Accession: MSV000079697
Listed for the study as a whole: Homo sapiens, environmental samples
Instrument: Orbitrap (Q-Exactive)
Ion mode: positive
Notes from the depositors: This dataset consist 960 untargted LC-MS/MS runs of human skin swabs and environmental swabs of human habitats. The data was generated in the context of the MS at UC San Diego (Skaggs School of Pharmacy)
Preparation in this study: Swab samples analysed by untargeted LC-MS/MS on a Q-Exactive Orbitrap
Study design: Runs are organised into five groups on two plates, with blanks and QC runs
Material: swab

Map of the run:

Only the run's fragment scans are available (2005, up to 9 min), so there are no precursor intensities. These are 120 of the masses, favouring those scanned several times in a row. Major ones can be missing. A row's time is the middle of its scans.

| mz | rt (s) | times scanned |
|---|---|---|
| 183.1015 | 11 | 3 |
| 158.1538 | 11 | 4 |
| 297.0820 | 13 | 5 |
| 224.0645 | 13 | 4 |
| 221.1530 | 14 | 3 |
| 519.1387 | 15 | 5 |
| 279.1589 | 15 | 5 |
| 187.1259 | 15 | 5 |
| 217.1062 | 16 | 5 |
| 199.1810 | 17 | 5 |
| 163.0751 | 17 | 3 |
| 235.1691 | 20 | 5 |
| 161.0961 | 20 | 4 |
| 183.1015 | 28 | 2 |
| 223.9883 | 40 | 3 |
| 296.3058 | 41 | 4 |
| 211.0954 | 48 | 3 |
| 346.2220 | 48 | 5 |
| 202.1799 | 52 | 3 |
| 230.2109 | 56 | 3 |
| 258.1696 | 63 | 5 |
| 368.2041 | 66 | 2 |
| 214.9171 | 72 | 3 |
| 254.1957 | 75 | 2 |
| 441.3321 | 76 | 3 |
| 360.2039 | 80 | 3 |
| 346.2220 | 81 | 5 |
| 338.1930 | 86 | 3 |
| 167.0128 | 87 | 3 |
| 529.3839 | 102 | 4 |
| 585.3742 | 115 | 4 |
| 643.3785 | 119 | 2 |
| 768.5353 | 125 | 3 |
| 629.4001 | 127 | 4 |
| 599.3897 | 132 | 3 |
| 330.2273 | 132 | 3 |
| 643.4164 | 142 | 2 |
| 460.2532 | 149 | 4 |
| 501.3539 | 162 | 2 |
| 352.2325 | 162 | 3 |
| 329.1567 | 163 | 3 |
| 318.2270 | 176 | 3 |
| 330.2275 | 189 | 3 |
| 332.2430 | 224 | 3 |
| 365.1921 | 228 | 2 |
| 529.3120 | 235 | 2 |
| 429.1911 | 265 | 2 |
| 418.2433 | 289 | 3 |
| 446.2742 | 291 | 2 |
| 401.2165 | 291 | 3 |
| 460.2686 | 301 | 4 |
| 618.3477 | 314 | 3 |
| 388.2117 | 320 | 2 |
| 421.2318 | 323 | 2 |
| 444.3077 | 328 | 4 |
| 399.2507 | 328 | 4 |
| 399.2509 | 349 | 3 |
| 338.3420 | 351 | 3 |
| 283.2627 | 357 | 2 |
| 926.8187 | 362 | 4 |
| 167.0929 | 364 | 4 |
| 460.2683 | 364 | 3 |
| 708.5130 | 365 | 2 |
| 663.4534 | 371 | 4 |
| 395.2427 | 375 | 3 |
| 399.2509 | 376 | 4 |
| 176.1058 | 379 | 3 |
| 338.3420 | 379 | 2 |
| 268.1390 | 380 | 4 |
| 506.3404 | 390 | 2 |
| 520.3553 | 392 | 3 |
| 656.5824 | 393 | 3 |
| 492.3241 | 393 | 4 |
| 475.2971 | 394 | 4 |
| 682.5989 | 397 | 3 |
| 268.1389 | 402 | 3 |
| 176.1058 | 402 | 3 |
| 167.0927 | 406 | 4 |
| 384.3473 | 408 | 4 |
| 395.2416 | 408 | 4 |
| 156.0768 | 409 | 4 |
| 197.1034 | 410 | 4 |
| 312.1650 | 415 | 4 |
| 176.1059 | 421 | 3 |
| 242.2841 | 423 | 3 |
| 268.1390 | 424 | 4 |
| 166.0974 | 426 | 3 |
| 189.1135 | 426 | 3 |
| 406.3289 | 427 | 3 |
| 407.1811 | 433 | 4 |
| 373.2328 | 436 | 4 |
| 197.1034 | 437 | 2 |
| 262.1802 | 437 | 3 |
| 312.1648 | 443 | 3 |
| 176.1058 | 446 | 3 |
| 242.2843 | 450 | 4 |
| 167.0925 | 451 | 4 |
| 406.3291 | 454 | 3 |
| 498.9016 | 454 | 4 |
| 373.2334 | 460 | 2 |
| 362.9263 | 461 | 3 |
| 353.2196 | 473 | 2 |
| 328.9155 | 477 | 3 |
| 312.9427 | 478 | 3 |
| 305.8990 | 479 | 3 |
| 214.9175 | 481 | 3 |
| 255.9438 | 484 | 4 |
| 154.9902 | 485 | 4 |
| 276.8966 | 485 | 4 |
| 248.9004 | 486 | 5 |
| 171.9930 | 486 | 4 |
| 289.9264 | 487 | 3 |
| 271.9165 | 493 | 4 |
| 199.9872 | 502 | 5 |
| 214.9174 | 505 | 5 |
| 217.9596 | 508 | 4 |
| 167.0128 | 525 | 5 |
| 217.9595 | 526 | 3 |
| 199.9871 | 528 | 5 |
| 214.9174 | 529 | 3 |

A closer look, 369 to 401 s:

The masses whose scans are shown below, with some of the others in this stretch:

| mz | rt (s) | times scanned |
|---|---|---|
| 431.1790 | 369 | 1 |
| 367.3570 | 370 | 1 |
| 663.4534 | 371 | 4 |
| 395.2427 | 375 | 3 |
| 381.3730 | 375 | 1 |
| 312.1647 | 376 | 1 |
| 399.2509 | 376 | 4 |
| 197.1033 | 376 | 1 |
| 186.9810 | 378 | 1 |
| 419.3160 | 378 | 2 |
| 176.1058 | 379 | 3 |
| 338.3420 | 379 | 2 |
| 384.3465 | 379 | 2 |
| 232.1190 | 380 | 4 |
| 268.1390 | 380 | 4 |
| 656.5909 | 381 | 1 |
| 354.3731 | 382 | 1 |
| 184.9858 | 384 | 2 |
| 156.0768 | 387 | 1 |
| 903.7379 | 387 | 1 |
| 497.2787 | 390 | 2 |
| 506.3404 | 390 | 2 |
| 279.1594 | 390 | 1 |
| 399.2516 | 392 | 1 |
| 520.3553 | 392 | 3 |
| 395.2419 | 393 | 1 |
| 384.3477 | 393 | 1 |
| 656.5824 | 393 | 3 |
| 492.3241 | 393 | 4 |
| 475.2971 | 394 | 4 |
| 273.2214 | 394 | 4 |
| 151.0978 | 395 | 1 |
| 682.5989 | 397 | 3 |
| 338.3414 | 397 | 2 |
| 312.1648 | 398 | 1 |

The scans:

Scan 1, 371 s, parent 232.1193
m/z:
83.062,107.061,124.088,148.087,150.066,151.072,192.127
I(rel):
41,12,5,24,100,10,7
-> Tentative composition C11H14N5O+. Another ion of the same compound would help confirm this.
Peak assignments:
107.061 = C6H7N2+
124.088 = C6H10N3+
148.087 = C8H10N3+ (C3H4N2O lost)
150.066 = C7H8N3O+ (C4H6N2 lost)

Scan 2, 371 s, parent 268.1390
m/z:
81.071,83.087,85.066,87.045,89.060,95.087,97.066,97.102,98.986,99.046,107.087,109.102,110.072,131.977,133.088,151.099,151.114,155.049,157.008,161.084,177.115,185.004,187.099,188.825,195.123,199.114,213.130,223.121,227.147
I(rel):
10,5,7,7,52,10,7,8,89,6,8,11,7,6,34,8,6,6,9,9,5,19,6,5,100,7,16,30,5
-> Tentative composition C10H22NO7+. This spectrum alone may not be enough to confirm it.

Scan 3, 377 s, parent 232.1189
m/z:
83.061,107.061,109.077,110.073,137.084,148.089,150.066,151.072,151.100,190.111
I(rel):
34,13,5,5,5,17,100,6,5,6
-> Tentative composition C11H14N5O+. Another ion of the same compound would help confirm this.
Peak assignments:
83.061 = C4H7N2+
107.061 = C6H7N2+
109.077 = C6H9N2+
150.066 = C7H8N3O+ (C4H6N2 lost)

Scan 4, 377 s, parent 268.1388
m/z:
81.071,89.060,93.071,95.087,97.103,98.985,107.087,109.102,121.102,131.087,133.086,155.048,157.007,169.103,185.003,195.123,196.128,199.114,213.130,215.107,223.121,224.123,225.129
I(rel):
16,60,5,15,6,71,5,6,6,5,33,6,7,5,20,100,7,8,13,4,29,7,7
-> Tentative composition C10H22NO7+. This spectrum alone may not be enough to confirm it.
Peak assignments:
89.060 = C4H9O2+
107.087 = C8H11+
109.102 = C8H13+
121.102 = C9H13+
133.086 = C6H13O3+
195.123 = C8H19O5+ (C2H3NO2 lost)

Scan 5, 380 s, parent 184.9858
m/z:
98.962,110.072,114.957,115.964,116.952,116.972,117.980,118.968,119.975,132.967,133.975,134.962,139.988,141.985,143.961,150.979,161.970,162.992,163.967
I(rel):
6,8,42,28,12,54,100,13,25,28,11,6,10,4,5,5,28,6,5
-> Likely inorganic or metal-containing ion.

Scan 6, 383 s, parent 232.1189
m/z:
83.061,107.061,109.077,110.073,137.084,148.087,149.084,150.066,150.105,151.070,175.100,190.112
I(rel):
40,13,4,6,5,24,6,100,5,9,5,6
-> Tentative composition C11H14N5O+. Another ion of the same compound would help confirm this.
Peak assignments:
83.061 = C4H7N2+
107.061 = C6H7N2+
109.077 = C6H9N2+
148.087 = C8H10N3+ (C3H4N2O lost)
150.066 = C7H8N3O+ (C4H6N2 lost)

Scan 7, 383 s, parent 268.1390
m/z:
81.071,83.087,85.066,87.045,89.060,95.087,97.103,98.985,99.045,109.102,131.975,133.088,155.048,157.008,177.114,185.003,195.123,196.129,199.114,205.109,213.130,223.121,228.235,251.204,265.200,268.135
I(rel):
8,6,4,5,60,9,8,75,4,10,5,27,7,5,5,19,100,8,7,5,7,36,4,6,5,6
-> Tentative composition C10H22NO7+. This spectrum alone may not be enough to confirm it.
Peak assignments:
81.071 = C6H9+
83.087 = C6H11+
85.066 = C5H9O+
89.060 = C4H9O2+
95.087 = C7H11+
99.045 = C5H7O2+
109.102 = C8H13+
195.123 = C8H19O5+ (C2H3NO2 lost)
205.109 = C9H17O5+ (CH5NO2 lost)

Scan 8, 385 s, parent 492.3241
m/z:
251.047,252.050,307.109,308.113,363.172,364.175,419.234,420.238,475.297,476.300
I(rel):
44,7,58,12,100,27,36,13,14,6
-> [M+NH4]+ of C28H43O4P; best candidate, uncertain: bis(2,4-ditert-butylphenyl) hydrogen phosphate, CC(C)(C)c1ccc(OP(=O)(O)Oc2ccc(C(C)(C)C)cc2C(C)(C)C)c(C(C)(C)C)c1.
Chance of each structure for C28H43O4P [M+NH4]+:
bis(2,4-ditert-butylphenyl) hydrogen phosphate, CC(C)(C)c1ccc(OP(=O)(O)Oc2ccc(C(C)(C)C)cc2C(C)(C)C)c(C(C)(C)C)c1 64%
bis(2,6-ditert-butylphenyl) hydrogen phosphate, CC(C)(C)c1cccc(C(C)(C)C)c1OP(=O)(O)Oc1c(C(C)(C)C)cccc1C(C)(C)C 4%
bis(3,5-ditert-butylphenyl) hydrogen phosphate, CC(C)(C)c1cc(OP(=O)(O)Oc2cc(C(C)(C)C)cc(C(C)(C)C)c2)cc(C(C)(C)C)c1 3%
not listed 29%
Peak assignments:
251.047 = C12H12O4P+
307.109 = C16H20O4P+
363.172 = C20H28O4P+
419.234 = C24H36O4P+ (C4H11N lost)
475.297 = C28H44O4P+ (NH3 lost)

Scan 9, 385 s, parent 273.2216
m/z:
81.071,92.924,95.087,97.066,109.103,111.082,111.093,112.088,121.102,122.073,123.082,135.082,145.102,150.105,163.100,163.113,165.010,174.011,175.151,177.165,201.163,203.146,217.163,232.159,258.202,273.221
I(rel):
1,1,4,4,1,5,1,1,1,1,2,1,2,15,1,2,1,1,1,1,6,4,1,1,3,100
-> C19H29O+; most likely C19H28O as [M+H]+. No structure assigned.
Peak assignments:
81.071 = C6H9+
121.102 = C9H13+
123.082 = C8H11O+
145.102 = C11H13+
150.105 = C10H14O+•
177.165 = C13H21+ (C6H8O lost)
201.163 = C15H21+ (C4H8O lost)
273.221 = C19H29O+ precursor

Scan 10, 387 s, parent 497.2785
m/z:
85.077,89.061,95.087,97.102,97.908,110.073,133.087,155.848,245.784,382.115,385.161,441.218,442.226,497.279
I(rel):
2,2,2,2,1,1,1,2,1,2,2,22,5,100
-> Elutes with scan 8, and together they fit one molecule, C28H43O4P, as [M+NH4]+ there and [M+Na]+ here. Without that clue: [M+H]+ of C24H40N4O5S; best candidate, uncertain: Cc1c(C)c(S(=O)(=O)NC(N)=NCCCC(N)C(=O)OC(C)(C)C)c(C)c2c1OC(C)(C)CC2. This scan alone may not settle the call.
Chance of each structure for C24H40N4O5S [M+H]+:
Cc1c(C)c(S(=O)(=O)NC(N)=NCCCC(N)C(=O)OC(C)(C)C)c(C)c2c1OC(C)(C)CC2 65%
not listed 35%
Peak assignments:
85.077 = C4H9N2+
97.102 = C7H13+
441.218 = C20H33N4O5S+ (C4H8 lost)
442.226 = C20H34N4O5S+•
497.279 = C24H41N4O5S+ precursor

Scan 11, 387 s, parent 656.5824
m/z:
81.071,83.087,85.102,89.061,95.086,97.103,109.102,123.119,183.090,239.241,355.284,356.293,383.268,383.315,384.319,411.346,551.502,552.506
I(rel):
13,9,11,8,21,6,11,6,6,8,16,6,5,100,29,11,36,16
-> C39H78NO6+; most likely C39H74O6 as [M+NH4]+. No structure assigned. This scan alone may not settle the call.
Peak assignments:
85.102 = C6H13+
95.086 = C7H11+
109.102 = C8H13+
355.284 = C21H39O4+
383.315 = C23H43O4+

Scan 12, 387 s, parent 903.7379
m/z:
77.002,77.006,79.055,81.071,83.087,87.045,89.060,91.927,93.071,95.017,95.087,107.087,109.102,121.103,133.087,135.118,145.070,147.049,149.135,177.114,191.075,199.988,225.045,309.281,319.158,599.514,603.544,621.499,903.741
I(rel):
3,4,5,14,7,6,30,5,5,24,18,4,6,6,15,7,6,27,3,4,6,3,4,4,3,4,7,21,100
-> Tentative composition C57H100NaO6+.

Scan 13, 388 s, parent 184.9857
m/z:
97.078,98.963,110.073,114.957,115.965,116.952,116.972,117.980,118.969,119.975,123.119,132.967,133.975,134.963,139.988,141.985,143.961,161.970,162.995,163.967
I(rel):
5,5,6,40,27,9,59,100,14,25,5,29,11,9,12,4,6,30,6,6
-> Likely inorganic or metal-containing ion.

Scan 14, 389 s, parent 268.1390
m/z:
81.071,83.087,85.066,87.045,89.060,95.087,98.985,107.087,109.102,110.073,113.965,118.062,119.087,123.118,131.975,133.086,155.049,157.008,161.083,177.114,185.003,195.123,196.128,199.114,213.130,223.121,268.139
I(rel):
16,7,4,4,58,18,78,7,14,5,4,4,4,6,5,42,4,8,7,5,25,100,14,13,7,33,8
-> Tentative composition C10H22NO7+. This spectrum alone may not be enough to confirm it.
Peak assignments:
85.066 = C5H9O+
89.060 = C4H9O2+
109.102 = C8H13+
133.086 = C6H13O3+
195.123 = C8H19O5+ (C2H3NO2 lost)
268.139 = C10H22NO7+ precursor

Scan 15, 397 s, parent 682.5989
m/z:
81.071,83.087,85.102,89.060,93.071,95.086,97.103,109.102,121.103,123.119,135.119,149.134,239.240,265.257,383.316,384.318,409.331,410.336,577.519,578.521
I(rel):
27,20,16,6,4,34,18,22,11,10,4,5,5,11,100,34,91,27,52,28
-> C41H80NO6+; most likely C41H76O6 as [M+NH4]+. No structure assigned. Likely class: Glycerolipids.
Peak assignments:
81.071 = C6H9+
85.102 = C6H13+
95.086 = C7H11+
109.102 = C8H13+
383.316 = C23H43O4+
409.331 = C25H45O4+
577.519 = C37H69O4+

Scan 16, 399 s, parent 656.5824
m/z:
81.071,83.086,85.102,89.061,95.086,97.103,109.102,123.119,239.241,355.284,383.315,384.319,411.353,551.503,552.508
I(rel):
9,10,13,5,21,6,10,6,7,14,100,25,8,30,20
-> C39H78NO6+; most likely C39H74O6 as [M+NH4]+. No structure assigned. Likely class: Glycerolipids.
Peak assignments:
83.086 = C6H11+
85.102 = C6H13+
95.086 = C7H11+
109.102 = C8H13+
355.284 = C21H39O4+
383.315 = C23H43O4+
551.503 = C35H67O4+

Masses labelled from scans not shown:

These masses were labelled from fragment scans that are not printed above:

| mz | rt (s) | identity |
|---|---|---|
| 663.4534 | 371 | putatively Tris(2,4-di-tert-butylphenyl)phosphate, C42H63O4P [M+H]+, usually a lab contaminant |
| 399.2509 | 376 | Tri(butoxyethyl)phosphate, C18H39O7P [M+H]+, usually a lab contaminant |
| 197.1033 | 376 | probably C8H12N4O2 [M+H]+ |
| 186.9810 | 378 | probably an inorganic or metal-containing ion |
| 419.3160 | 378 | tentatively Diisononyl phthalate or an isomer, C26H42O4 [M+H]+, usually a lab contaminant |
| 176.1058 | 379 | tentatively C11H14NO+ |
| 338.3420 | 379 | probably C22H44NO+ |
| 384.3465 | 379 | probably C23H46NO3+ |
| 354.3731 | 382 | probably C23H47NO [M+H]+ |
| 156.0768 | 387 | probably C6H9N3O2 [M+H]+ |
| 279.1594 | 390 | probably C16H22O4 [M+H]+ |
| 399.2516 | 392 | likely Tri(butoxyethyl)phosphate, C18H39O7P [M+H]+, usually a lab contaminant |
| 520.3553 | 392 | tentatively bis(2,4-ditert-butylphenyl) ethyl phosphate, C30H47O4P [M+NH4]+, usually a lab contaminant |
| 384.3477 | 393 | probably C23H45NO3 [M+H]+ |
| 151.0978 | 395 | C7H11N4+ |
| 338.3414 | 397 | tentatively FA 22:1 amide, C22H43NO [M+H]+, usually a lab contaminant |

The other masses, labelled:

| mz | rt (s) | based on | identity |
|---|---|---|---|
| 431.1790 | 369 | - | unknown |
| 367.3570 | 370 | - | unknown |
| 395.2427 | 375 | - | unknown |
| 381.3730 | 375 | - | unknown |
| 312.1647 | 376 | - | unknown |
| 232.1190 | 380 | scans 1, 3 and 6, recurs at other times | tentatively C11H14N5O+ (perhaps background, or a peak's tail) |
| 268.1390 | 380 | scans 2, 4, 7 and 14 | tentatively C10H22NO7+ |
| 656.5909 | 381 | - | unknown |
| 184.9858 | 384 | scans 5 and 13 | probably an inorganic or metal-containing ion |
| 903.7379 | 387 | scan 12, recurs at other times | tentatively C57H100NaO6+ (perhaps background, or a peak's tail) |
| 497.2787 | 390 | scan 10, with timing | tentatively Cc1c(C)c(S(=O)(=O)NC(N)=NCCCC(N)C(=O)OC(C)(C)C)c(C)c2c1OC(C)(C)CC2, C24H40N4O5S [M+H]+, though it may just be [M+Na]+ of the molecule that gives 492.3241 (C28H43O4P), usually a lab contaminant |
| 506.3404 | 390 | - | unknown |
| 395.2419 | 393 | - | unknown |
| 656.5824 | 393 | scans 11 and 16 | probably C39H74O6 [M+NH4]+ |
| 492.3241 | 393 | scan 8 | tentatively bis(2,4-ditert-butylphenyl) hydrogen phosphate, C28H43O4P [M+NH4]+, usually a lab contaminant |
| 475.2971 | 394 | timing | probably [M+H]+ of the molecule that gives 492.3241 (C28H43O4P), usually a lab contaminant |
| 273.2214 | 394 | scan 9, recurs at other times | probably C19H28O [M+H]+ (perhaps background, or a peak's tail) |
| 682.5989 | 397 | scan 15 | probably C41H76O6 [M+NH4]+ |
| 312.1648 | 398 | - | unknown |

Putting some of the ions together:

- At 393 s, 2 masses probably come from one molecule, tentatively bis(2,4-ditert-butylphenyl) hydrogen phosphate (C28H43O4P), usually a lab contaminant: 492.3241 [M+NH4]+ and 475.2971 [M+H]+.